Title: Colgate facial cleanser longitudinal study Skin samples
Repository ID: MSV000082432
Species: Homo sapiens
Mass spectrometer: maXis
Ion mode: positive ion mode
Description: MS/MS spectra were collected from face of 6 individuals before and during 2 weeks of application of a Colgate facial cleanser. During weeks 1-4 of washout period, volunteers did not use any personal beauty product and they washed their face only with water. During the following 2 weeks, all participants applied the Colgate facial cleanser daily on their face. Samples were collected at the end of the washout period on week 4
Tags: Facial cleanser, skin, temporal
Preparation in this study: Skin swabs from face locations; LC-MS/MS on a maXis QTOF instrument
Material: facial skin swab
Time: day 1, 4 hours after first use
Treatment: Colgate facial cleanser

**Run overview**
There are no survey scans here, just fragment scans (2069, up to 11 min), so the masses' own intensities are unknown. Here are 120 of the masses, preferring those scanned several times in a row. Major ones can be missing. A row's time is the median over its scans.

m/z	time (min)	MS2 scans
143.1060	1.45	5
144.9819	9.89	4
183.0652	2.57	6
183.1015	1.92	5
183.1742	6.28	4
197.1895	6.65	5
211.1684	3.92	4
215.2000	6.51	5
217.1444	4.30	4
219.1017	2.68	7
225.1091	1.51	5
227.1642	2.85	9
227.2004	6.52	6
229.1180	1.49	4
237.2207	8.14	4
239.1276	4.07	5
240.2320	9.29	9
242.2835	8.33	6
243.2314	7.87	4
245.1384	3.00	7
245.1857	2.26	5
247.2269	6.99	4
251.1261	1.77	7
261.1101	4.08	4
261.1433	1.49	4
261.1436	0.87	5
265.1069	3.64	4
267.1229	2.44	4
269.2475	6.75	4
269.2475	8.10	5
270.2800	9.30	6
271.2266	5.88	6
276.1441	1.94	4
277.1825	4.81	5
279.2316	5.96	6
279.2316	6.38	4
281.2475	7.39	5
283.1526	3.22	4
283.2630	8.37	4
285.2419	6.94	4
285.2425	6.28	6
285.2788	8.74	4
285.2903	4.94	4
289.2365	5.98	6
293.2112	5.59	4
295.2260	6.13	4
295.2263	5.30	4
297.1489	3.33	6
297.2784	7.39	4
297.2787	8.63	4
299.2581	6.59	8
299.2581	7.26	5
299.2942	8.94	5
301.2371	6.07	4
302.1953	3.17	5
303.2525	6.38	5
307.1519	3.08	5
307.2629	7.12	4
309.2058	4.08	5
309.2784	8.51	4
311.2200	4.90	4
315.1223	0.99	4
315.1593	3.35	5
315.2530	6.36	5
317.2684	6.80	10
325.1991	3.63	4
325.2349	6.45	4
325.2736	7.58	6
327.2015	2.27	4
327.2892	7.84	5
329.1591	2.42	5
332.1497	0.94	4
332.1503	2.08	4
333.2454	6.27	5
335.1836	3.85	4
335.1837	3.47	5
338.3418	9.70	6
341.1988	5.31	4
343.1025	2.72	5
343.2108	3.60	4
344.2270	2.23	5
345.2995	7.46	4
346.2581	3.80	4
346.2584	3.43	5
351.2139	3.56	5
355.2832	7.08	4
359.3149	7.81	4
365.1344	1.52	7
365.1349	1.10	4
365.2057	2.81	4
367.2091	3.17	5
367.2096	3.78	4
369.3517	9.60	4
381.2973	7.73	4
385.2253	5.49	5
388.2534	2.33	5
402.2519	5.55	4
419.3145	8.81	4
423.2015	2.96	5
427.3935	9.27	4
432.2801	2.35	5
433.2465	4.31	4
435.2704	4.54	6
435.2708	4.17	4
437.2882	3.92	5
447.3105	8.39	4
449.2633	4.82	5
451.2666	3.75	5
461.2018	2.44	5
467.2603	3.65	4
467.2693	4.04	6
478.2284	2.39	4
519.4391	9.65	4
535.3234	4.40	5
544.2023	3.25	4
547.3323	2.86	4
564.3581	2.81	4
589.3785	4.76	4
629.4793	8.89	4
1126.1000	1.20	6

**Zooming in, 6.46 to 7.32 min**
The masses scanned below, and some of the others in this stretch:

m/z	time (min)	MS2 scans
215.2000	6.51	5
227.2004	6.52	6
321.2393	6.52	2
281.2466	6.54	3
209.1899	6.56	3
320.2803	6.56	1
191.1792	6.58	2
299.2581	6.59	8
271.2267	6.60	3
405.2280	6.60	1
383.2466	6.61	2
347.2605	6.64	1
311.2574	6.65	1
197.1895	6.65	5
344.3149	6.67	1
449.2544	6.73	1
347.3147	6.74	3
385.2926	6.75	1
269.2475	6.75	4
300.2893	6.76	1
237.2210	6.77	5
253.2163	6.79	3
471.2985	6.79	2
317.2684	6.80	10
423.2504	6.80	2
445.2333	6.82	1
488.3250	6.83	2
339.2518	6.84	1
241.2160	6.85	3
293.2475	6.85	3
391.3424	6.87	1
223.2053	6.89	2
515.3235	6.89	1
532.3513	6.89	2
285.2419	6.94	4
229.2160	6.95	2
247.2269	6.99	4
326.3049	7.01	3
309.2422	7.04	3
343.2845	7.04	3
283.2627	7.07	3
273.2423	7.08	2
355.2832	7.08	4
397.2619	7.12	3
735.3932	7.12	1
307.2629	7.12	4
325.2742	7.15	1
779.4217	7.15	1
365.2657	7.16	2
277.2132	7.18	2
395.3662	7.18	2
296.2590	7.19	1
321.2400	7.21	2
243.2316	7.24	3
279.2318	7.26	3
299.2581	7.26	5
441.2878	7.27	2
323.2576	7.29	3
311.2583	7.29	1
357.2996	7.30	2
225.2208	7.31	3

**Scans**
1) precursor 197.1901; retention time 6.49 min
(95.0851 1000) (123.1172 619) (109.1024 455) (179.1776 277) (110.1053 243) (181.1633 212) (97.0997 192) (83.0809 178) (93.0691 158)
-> Composition C13H25O+; not identified further.
Annotated peaks:
- 93.0691 C7H9+
- 95.0851 C7H11+
- 109.1024 C8H13+ (C5H12O lost)
- 123.1172 C9H15+ (C4H10O lost)

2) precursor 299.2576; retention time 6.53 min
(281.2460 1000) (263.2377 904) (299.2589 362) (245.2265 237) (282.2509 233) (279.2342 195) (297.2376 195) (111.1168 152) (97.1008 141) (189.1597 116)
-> Composition C18H35O3+; not identified further.
Annotated peaks:
- 97.1008 C7H13+
- 111.1168 C8H15+
- 245.2265 C18H29+ (3 H2O lost)
- 263.2377 C18H31O+ (2 H2O lost)
- 281.2460 C18H33O2+ (H2O lost)
- 299.2589 C18H35O3+ (precursor)

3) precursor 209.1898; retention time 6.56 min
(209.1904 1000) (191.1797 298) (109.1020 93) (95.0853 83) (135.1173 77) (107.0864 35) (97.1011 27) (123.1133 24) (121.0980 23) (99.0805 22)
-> Composition C14H25O+; not identified further.
Annotated peaks:
- 95.0853 C7H11+
- 97.1011 C7H13+
- 99.0805 C6H11O+
- 107.0864 C8H11+
- 109.1020 C8H13+
- 135.1173 C10H15+ (C4H10O lost)
- 191.1797 C14H23+ (H2O lost)
- 209.1904 C14H25O+ (precursor)

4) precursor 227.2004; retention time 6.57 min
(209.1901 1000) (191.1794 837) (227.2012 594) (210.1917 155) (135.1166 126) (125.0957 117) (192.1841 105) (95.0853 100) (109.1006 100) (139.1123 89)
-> Composition C14H27O2+; not identified further. Class: Lactones.
Annotated peaks:
- 95.0853 C7H11+
- 109.1006 C8H13+
- 125.0957 C8H13O+
- 139.1123 C9H15O+ (C5H12O lost)
- 191.1794 C14H23+ (2 H2O lost)
- 209.1901 C14H25O+ (H2O lost)
- 227.2012 C14H27O2+ (precursor)

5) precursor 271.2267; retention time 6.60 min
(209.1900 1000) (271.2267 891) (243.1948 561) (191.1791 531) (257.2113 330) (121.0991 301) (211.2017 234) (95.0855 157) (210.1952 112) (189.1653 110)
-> Composition C16H31O3+; not identified further.
Annotated peaks:
- 95.0855 C7H11+
- 191.1791 C14H23+
- 209.1900 C14H25O+ (C2H6O2 lost)
- 243.1948 C14H27O3+ (C2H4 lost)
- 257.2113 C15H29O3+ (CH2 lost)
- 271.2267 C16H31O3+ (precursor)

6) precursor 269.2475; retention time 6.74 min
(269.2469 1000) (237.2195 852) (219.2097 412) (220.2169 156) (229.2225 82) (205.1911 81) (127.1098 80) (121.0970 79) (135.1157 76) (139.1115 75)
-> Probably FA 16:1 methyl ester, C17H32O2, as [M+H]+.
Annotated peaks:
- 135.1157 C10H15+
- 139.1115 C9H15O+
- 219.2097 C16H27+
- 237.2195 C16H29O+ (CH4O lost)
- 269.2469 C17H33O2+ (precursor)

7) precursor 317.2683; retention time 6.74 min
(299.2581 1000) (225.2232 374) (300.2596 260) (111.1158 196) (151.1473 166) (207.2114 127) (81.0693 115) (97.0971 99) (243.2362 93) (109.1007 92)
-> Probably MG 15:0, C18H36O4, as [M+H]+.
Annotated peaks:
- 81.0693 C6H9+
- 109.1007 C8H13+
- 111.1158 C8H15+
- 151.1473 C11H19+
- 207.2114 C15H27+
- 299.2581 C18H35O3+ (H2O lost)

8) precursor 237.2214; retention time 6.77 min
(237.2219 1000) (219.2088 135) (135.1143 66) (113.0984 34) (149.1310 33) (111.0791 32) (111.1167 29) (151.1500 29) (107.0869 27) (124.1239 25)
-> Composition C16H29O+; not identified further. This scan alone may not settle the call.

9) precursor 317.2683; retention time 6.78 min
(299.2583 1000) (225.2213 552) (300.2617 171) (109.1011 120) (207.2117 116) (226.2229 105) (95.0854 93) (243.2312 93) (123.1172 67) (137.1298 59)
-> Probably MG 15:0, C18H36O4, as [M+H]+.
Annotated peaks:
- 95.0854 C7H11+
- 109.1011 C8H13+
- 123.1172 C9H15+
- 207.2117 C15H27+
- 225.2213 C15H29O+ (C3H8O3 lost)
- 243.2312 C15H31O2+ (C3H6O2 lost)
- 299.2583 C18H35O3+ (H2O lost)

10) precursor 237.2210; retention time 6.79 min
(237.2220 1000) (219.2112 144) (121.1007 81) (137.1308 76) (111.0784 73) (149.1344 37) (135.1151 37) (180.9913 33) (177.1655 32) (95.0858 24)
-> Composition C16H29O+; not identified further. May be an in-source fragment.

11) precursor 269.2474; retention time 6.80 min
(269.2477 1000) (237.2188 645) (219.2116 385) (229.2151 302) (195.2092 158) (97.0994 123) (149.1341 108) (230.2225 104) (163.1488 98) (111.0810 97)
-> Composition C17H33O2+; not identified further.

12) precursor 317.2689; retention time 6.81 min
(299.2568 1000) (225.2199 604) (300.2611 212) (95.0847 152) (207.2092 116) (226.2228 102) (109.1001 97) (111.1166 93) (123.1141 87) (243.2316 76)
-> Probably MG 15:0, C18H36O4, as [M+H]+.
Annotated peaks:
- 95.0847 C7H11+
- 109.1001 C8H13+
- 111.1166 C8H15+
- 207.2092 C15H27+
- 225.2199 C15H29O+ (C3H8O3 lost)
- 243.2316 C15H31O2+ (C3H6O2 lost)
- 299.2568 C18H35O3+ (H2O lost)

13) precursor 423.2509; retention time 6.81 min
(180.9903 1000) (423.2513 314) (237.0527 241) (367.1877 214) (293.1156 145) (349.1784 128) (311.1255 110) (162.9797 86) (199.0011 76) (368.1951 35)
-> Likely dibutyl 2-dibutoxyphosphorylbutanedioate, CCCCOC(=O)CC(C(=O)OCCCC)P(=O)(OCCCC)OCCCC (C20H39O7P, [M+H]+).
Candidates for C20H39O7P [M+H]+, with the chance of each:
- 76% dibutyl 2-dibutoxyphosphorylbutanedioate, CCCCOC(=O)CC(C(=O)OCCCC)P(=O)(OCCCC)OCCCC
- 24% none of these
Annotated peaks:
- 162.9797 C4H4O5P+
- 180.9903 C4H6O6P+
- 237.0527 C8H14O6P+
- 293.1156 C12H22O6P+
- 311.1255 C12H24O7P+
- 349.1784 C16H30O6P+ (C4H10O lost)
- 367.1877 C16H32O7P+ (C4H8 lost)
- 423.2513 C20H40O7P+ (precursor)

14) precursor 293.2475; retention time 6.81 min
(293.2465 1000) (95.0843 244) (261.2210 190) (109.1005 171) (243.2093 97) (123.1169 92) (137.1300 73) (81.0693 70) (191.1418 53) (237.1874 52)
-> A weak lead: FA 18:3 methyl ester, C19H32O2, [M+H]+.
Annotated peaks:
- 81.0693 C6H9+
- 95.0843 C7H11+
- 109.1005 C8H13+
- 123.1169 C9H15+
- 191.1418 C13H19O+
- 243.2093 C18H27+
- 261.2210 C18H29O+ (CH4O lost)
- 293.2465 C19H33O2+ (precursor)

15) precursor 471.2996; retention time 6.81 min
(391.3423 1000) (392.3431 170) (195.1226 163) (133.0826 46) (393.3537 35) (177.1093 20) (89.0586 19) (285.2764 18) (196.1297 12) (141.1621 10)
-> Likely CCCCCCCCCCCCCCOCCOCCOCCOCCOS(=O)(=O)O or a close isomer (C22H46O8S, [M+H]+). Class: Organic sulfuric acids and derivatives.
Annotated peaks:
- 195.1226 C8H19O5+
- 391.3423 C22H47O5+ (SO3 lost)

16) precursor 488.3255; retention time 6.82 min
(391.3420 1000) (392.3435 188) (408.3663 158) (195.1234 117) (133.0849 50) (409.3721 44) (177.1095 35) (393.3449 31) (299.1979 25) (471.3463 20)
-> Appears at about the same time as scan 15, and together they fit one molecule, C22H46O8S, as [M+H]+ there and [M+NH4]+ here. [M+NH4]+ of C22H46O8S; a weak lead is CCCCCCCCCCCCCCOCCOCCOCCOCCOS(=O)(=O)O or something close to it. Class: Organic sulfuric acids and derivatives.
Annotated peaks:
- 133.0849 C6H13O3+
- 195.1234 C8H19O5+
- 391.3420 C22H47O5+ (H3NO3S lost)

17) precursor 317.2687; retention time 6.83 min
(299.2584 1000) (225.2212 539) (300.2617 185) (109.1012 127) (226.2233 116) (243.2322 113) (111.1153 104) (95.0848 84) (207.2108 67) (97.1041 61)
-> Probably MG 15:0, C18H36O4, as [M+H]+.
Annotated peaks:
- 95.0848 C7H11+
- 109.1012 C8H13+
- 207.2108 C15H27+
- 225.2212 C15H29O+ (C3H8O3 lost)
- 243.2322 C15H31O2+ (C3H6O2 lost)
- 299.2584 C18H35O3+ (H2O lost)

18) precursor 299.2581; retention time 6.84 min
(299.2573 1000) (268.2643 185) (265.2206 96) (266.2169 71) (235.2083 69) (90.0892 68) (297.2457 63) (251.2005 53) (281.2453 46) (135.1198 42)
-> Best ion formula, uncertain: C18H35O3+.

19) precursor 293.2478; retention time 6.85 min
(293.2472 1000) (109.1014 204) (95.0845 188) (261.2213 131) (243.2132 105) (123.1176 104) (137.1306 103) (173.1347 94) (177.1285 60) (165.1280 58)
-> A weak lead: FA 18:3 methyl ester, C19H32O2, [M+H]+.
Annotated peaks:
- 95.0845 C7H11+
- 109.1014 C8H13+
- 123.1176 C9H15+
- 165.1280 C11H17O+
- 177.1285 C12H17O+
- 261.2213 C18H29O+ (CH4O lost)
- 293.2472 C19H33O2+ (precursor)

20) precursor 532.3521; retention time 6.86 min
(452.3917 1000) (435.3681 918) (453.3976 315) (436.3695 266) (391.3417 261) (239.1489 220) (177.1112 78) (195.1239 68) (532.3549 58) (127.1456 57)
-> Best ion formula, uncertain: C24H54NO9S+.

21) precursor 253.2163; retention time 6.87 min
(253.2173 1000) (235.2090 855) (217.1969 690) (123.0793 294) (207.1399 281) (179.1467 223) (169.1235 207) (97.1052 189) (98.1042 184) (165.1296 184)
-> Likely formula C16H28O2 ([M+H]+, ion C16H29O2+).

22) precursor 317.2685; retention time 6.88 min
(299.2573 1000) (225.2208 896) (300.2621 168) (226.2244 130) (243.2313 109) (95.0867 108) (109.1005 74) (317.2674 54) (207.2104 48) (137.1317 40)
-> Probably MG 15:0, C18H36O4, as [M+H]+.
Annotated peaks:
- 95.0867 C7H11+
- 109.1005 C8H13+
- 207.2104 C15H27+
- 225.2208 C15H29O+ (C3H8O3 lost)
- 243.2313 C15H31O2+ (C3H6O2 lost)
- 299.2573 C18H35O3+ (H2O lost)
- 317.2674 C18H37O4+ (precursor)

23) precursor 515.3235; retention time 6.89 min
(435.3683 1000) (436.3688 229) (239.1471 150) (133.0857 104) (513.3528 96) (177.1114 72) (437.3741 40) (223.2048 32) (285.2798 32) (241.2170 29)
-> [M+H]+ of C24H50O9S; a weak lead is CCCCCCCCCCCCCCOCCOCCOCCOCCOCCOS(=O)(=O)O or something close to it. Class: Organic sulfuric acids and derivatives.
Annotated peaks:
- 133.0857 C6H13O3+
- 177.1114 C8H17O4+
- 435.3683 C24H51O6+ (SO3 lost)

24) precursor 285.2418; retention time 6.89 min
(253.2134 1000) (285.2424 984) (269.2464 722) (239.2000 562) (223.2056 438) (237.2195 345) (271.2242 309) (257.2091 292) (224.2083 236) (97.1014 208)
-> Composition C17H33O3+; not identified further.

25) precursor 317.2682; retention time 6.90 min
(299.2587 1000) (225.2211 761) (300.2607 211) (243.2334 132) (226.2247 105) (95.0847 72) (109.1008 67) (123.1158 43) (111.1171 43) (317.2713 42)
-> Probably MG 15:0, C18H36O4, as [M+H]+.
Annotated peaks:
- 95.0847 C7H11+
- 109.1008 C8H13+
- 111.1171 C8H15+
- 123.1158 C9H15+
- 225.2211 C15H29O+ (C3H8O3 lost)
- 243.2334 C15H31O2+ (C3H6O2 lost)
- 299.2587 C18H35O3+ (H2O lost)
- 317.2713 C18H37O4+ (precursor)

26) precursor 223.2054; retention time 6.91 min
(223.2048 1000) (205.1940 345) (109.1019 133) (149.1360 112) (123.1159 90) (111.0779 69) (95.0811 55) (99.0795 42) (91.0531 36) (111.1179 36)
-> Likely formula C15H26O ([M+H]+, ion C15H27O+).
Annotated peaks:
- 91.0531 C7H7+
- 99.0795 C6H11O+
- 109.1019 C8H13+
- 111.1179 C8H15+
- 123.1159 C9H15+
- 205.1940 C15H25+ (H2O lost)
- 223.2048 C15H27O+ (precursor)

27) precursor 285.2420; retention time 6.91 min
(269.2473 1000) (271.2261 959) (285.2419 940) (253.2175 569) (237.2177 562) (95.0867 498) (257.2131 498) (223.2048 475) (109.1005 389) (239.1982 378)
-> Composition C17H33O3+; not identified further.

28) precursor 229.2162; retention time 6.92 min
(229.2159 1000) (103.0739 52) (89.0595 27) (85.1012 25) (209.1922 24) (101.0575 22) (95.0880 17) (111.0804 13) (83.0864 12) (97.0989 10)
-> Composition C14H29O2+; not identified further. This scan alone may not settle the call.

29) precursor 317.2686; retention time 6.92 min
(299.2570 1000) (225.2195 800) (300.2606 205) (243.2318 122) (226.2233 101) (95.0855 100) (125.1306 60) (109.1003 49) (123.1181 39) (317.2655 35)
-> Probably MG 15:0, C18H36O4, as [M+H]+.
Annotated peaks:
- 95.0855 C7H11+
- 109.1003 C8H13+
- 225.2195 C15H29O+ (C3H8O3 lost)
- 243.2318 C15H31O2+ (C3H6O2 lost)
- 299.2570 C18H35O3+ (H2O lost)
- 317.2655 C18H37O4+ (precursor)

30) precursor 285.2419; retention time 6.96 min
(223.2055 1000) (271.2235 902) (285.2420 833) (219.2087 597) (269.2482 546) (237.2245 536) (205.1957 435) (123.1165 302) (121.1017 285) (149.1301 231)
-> Composition C17H33O3+; not identified further.

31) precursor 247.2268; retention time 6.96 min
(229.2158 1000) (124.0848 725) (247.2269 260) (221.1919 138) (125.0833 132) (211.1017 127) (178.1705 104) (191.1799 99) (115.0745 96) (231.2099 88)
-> Best ion formula, uncertain: C14H31O3+. This scan alone may not settle the call.

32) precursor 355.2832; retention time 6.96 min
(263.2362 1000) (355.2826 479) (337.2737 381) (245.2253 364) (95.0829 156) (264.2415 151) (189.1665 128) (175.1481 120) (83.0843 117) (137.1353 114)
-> Probably MG 18:2, C21H38O4, as [M+H]+.
Annotated peaks:
- 83.0843 C6H11+
- 175.1481 C13H19+
- 245.2253 C18H29+
- 263.2362 C18H31O+ (C3H8O3 lost)
- 337.2737 C21H37O3+ (H2O lost)
- 355.2826 C21H39O4+ (precursor)

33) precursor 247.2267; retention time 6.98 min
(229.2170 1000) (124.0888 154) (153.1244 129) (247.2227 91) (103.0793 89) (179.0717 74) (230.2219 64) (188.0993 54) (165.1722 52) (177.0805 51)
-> Best ion formula, uncertain: C14H31O3+. This scan alone may not settle the call.
Annotated peaks:
- 229.2170 C14H29O2+ (H2O lost)

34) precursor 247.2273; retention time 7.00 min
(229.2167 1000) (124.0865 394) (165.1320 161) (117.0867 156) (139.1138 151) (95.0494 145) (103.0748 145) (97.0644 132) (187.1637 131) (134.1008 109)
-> Best ion formula, uncertain: C14H31O3+. This scan alone may not settle the call.

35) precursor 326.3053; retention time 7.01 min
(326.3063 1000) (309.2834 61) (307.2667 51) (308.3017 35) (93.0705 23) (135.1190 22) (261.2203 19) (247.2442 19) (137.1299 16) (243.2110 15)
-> Composition C20H40NO2+; not identified further.

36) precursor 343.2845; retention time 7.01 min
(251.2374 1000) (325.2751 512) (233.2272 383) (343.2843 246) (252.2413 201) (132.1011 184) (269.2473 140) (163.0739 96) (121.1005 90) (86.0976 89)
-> A weak lead: MG 17:1, C20H38O4, [M+H]+. This scan alone may not settle the call.
Annotated peaks:
- 121.1005 C9H13+
- 233.2272 C17H29+
- 251.2374 C17H31O+ (C3H8O3 lost)
- 269.2473 C17H33O2+ (C3H6O2 lost)
- 325.2751 C20H37O3+ (H2O lost)
- 343.2843 C20H39O4+ (precursor)

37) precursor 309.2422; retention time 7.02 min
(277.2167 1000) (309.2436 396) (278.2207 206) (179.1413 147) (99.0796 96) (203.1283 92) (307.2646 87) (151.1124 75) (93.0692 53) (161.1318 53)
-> A weak lead: FA 18:3;O methyl ester, C19H32O3, [M+H]+.
Annotated peaks:
- 93.0692 C7H9+
- 99.0796 C6H11O+
- 151.1124 C10H15O+
- 161.1318 C12H17+
- 277.2167 C18H29O2+ (CH4O lost)
- 309.2436 C19H33O3+ (precursor)

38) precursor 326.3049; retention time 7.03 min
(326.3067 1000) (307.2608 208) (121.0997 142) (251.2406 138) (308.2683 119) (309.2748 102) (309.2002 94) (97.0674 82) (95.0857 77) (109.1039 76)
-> Best ion formula, uncertain: C20H40NO2+.

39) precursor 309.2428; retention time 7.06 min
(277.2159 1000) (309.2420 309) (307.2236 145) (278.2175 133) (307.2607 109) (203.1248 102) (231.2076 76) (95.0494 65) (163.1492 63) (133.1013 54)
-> A weak lead: FA 18:3;O methyl ester, C19H32O3, [M+H]+.
Annotated peaks:
- 95.0494 C6H7O+
- 133.1013 C10H13+
- 163.1492 C12H19+
- 277.2159 C18H29O2+ (CH4O lost)
- 309.2420 C19H33O3+ (precursor)

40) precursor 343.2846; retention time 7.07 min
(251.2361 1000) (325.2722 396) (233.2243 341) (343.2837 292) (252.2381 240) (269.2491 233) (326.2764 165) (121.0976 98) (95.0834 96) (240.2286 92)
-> Probably MG 17:1, C20H38O4, as [M+H]+. This scan alone may not settle the call.
Annotated peaks:
- 251.2361 C17H31O+ (C3H8O3 lost)
- 269.2491 C17H33O2+ (C3H6O2 lost)
- 325.2722 C20H37O3+ (H2O lost)
- 343.2837 C20H39O4+ (precursor)

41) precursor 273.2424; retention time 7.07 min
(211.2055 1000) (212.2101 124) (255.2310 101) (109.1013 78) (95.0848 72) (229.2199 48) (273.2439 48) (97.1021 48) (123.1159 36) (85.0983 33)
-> Likely formula C16H32O3 ([M+H]+, ion C16H33O3+). Class: Organooxygen compounds.
Candidates for C16H32O3 [M+H]+, with the chance of each:
- 17% 1-(2-hydroxyethoxy)tetradecan-3-one, CCCCCCCCCCCC(=O)CCOCCO
- 3% 2-hydroxyethyl tetradecanoate, CCCCCCCCCCCCCC(=O)OCCO
- 80% none of these
Annotated peaks:
- 95.0848 C7H11+
- 97.1021 C7H13+
- 109.1013 C8H13+
- 211.2055 C14H27O+ (C2H6O2 lost)
- 255.2310 C16H31O2+ (H2O lost)
- 273.2439 C16H33O3+ (precursor)

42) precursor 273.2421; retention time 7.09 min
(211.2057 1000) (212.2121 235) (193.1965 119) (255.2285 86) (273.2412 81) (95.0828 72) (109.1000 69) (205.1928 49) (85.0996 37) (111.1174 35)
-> Composition C16H33O3+; not identified further. This scan alone may not settle the call.
Candidates for C16H32O3 [M+H]+, with the chance of each:
- 22% hydroxyhexadecanoate, CCCCCCCCCCCCCCC(O)C(=O)O
- 6% 10-(1,3-dioxolan-2-yl)-4-ethyl-8-methyldecan-1-ol, CCC(CCCO)CCCC(C)CCC1OCCO1
- 4% Jalapinolic acid, CCCCCC(O)CCCCCCCCCC(=O)O
- 68% none of these
Annotated peaks:
- 109.1000 C8H13+
- 193.1965 C14H25+
- 211.2057 C14H27O+ (C2H6O2 lost)
- 273.2412 C16H33O3+ (precursor)

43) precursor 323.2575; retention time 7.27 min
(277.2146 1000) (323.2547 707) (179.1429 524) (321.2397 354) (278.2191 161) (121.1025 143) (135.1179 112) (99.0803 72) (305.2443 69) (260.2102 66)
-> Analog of FA 18:3;O; mass difference +28.0313, +C2H4. Formula C20H34O3, [M+H]+. Treat the relationship as a lead only.
Annotated peaks:
- 99.0803 C6H11O+
- 121.1025 C9H13+
- 135.1179 C10H15+
- 179.1429 C12H19O+
- 277.2146 C18H29O2+ (C2H6O lost)
- 323.2547 C20H35O3+ (precursor)

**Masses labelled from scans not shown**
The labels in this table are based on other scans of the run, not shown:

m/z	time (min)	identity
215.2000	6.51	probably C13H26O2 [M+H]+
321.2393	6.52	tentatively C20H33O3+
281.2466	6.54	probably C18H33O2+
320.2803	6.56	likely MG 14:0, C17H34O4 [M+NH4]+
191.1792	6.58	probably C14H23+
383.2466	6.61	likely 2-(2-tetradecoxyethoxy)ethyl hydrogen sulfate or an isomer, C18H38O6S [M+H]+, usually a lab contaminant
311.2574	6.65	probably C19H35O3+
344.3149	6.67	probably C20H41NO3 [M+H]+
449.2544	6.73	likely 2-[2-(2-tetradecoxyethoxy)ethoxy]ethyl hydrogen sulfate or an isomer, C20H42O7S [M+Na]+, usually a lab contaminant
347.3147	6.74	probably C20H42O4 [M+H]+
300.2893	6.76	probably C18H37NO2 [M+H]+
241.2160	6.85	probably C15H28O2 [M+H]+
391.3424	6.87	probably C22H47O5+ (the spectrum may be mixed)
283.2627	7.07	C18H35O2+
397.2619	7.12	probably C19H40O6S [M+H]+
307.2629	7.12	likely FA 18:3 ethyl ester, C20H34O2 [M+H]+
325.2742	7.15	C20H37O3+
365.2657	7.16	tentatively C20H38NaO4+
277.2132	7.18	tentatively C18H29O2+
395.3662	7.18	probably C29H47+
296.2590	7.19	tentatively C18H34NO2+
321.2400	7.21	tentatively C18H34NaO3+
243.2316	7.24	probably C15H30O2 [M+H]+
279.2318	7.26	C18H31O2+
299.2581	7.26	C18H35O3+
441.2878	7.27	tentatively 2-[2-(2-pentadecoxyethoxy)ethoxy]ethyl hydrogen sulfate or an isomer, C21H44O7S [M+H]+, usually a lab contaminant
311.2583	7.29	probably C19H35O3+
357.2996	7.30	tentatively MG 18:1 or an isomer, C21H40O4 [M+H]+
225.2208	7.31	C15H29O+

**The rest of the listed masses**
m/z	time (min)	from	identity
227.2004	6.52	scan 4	C14H27O2+
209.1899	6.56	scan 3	C14H25O+
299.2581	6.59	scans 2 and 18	C18H35O3+
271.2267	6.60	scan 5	C16H31O3+
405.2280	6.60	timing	probably [M+Na]+ of the molecule that gives 383.2466 (C18H38O6S), usually a lab contaminant
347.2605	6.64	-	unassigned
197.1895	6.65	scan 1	C13H25O+
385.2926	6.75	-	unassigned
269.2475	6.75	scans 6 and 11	likely FA 16:1 methyl ester, C17H32O2 [M+H]+
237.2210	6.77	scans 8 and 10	probably C16H29O+
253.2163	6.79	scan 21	probably C16H28O2 [M+H]+
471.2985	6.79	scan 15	likely CCCCCCCCCCCCCCOCCOCCOCCOCCOS(=O)(=O)O or an isomer, C22H46O8S [M+H]+, usually a lab contaminant
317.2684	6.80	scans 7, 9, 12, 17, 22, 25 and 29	likely MG 15:0, C18H36O4 [M+H]+
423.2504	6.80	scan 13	likely dibutyl 2-dibutoxyphosphorylbutanedioate, C20H39O7P [M+H]+, usually a lab contaminant
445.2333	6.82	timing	probably [M+Na]+ of the molecule that gives 423.2504 (likely dibutyl 2-dibutoxyphosphorylbutanedioate), usually a lab contaminant
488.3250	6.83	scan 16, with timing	probably [M+NH4]+ of the molecule that gives 471.2985 (likely CCCCCCCCCCCCCCOCCOCCOCCOCCOS(=O)(=O)O or an isomer), usually a lab contaminant
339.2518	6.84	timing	probably [M+Na]+ of the molecule that gives 317.2684 (likely MG 15:0)
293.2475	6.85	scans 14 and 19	tentatively FA 18:3 methyl ester, C19H32O2 [M+H]+
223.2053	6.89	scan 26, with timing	probably [M+H-H2O]+ of the molecule that gives 241.2160 (C15H28O2)
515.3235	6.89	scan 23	tentatively CCCCCCCCCCCCCCOCCOCCOCCOCCOCCOS(=O)(=O)O or an isomer, C24H50O9S [M+H]+, usually a lab contaminant
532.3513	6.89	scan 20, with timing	probably [M+NH4]+ of the molecule that gives 515.3235 (tentatively CCCCCCCCCCCCCCOCCOCCOCCOCCOCCOS(=O)(=O)O or an isomer), usually a lab contaminant
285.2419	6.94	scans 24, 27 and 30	probably C17H33O3+
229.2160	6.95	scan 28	probably C14H29O2+
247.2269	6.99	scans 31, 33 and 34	tentatively C14H31O3+
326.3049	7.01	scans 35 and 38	probably C20H40NO2+
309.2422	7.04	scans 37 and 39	tentatively FA 18:3;O methyl ester, C19H32O3 [M+H]+
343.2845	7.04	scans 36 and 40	likely MG 17:1, C20H38O4 [M+H]+
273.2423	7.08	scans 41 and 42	probably C16H32O3 [M+H]+
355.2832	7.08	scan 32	likely MG 18:2, C21H38O4 [M+H]+
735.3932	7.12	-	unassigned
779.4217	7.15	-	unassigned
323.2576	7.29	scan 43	probably C20H34O3 [M+H]+

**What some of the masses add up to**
- At 6.61 min, 2 masses probably come from one molecule, likely 2-(2-tetradecoxyethoxy)ethyl hydrogen sulfate or an isomer (C18H38O6S), usually a lab contaminant: 383.2466 [M+H]+ and 405.2280 [M+Na]+.
- At 6.79 min, 2 masses probably come from one molecule, likely CCCCCCCCCCCCCCOCCOCCOCCOCCOS(=O)(=O)O or an isomer (C22H46O8S), usually a lab contaminant: 471.2985 [M+H]+ and 488.3250 [M+NH4]+.
- At 6.80 min, 2 masses probably come from one molecule, likely MG 15:0 (C18H36O4): 317.2684 [M+H]+ and 339.2518 [M+Na]+.
- At 6.80 min, 2 masses probably come from one molecule, likely dibutyl 2-dibutoxyphosphorylbutanedioate (C20H39O7P), usually a lab contaminant: 423.2504 [M+H]+ and 445.2333 [M+Na]+.
- At 6.85 min, 2 masses probably come from one molecule, C15H28O2: 241.2160 [M+H]+ and 223.2053 [M+H-H2O]+.
- At 6.89 min, 2 masses probably come from one molecule, tentatively CCCCCCCCCCCCCCOCCOCCOCCOCCOCCOS(=O)(=O)O or an isomer (C24H50O9S), usually a lab contaminant: 515.3235 [M+H]+ and 532.3513 [M+NH4]+.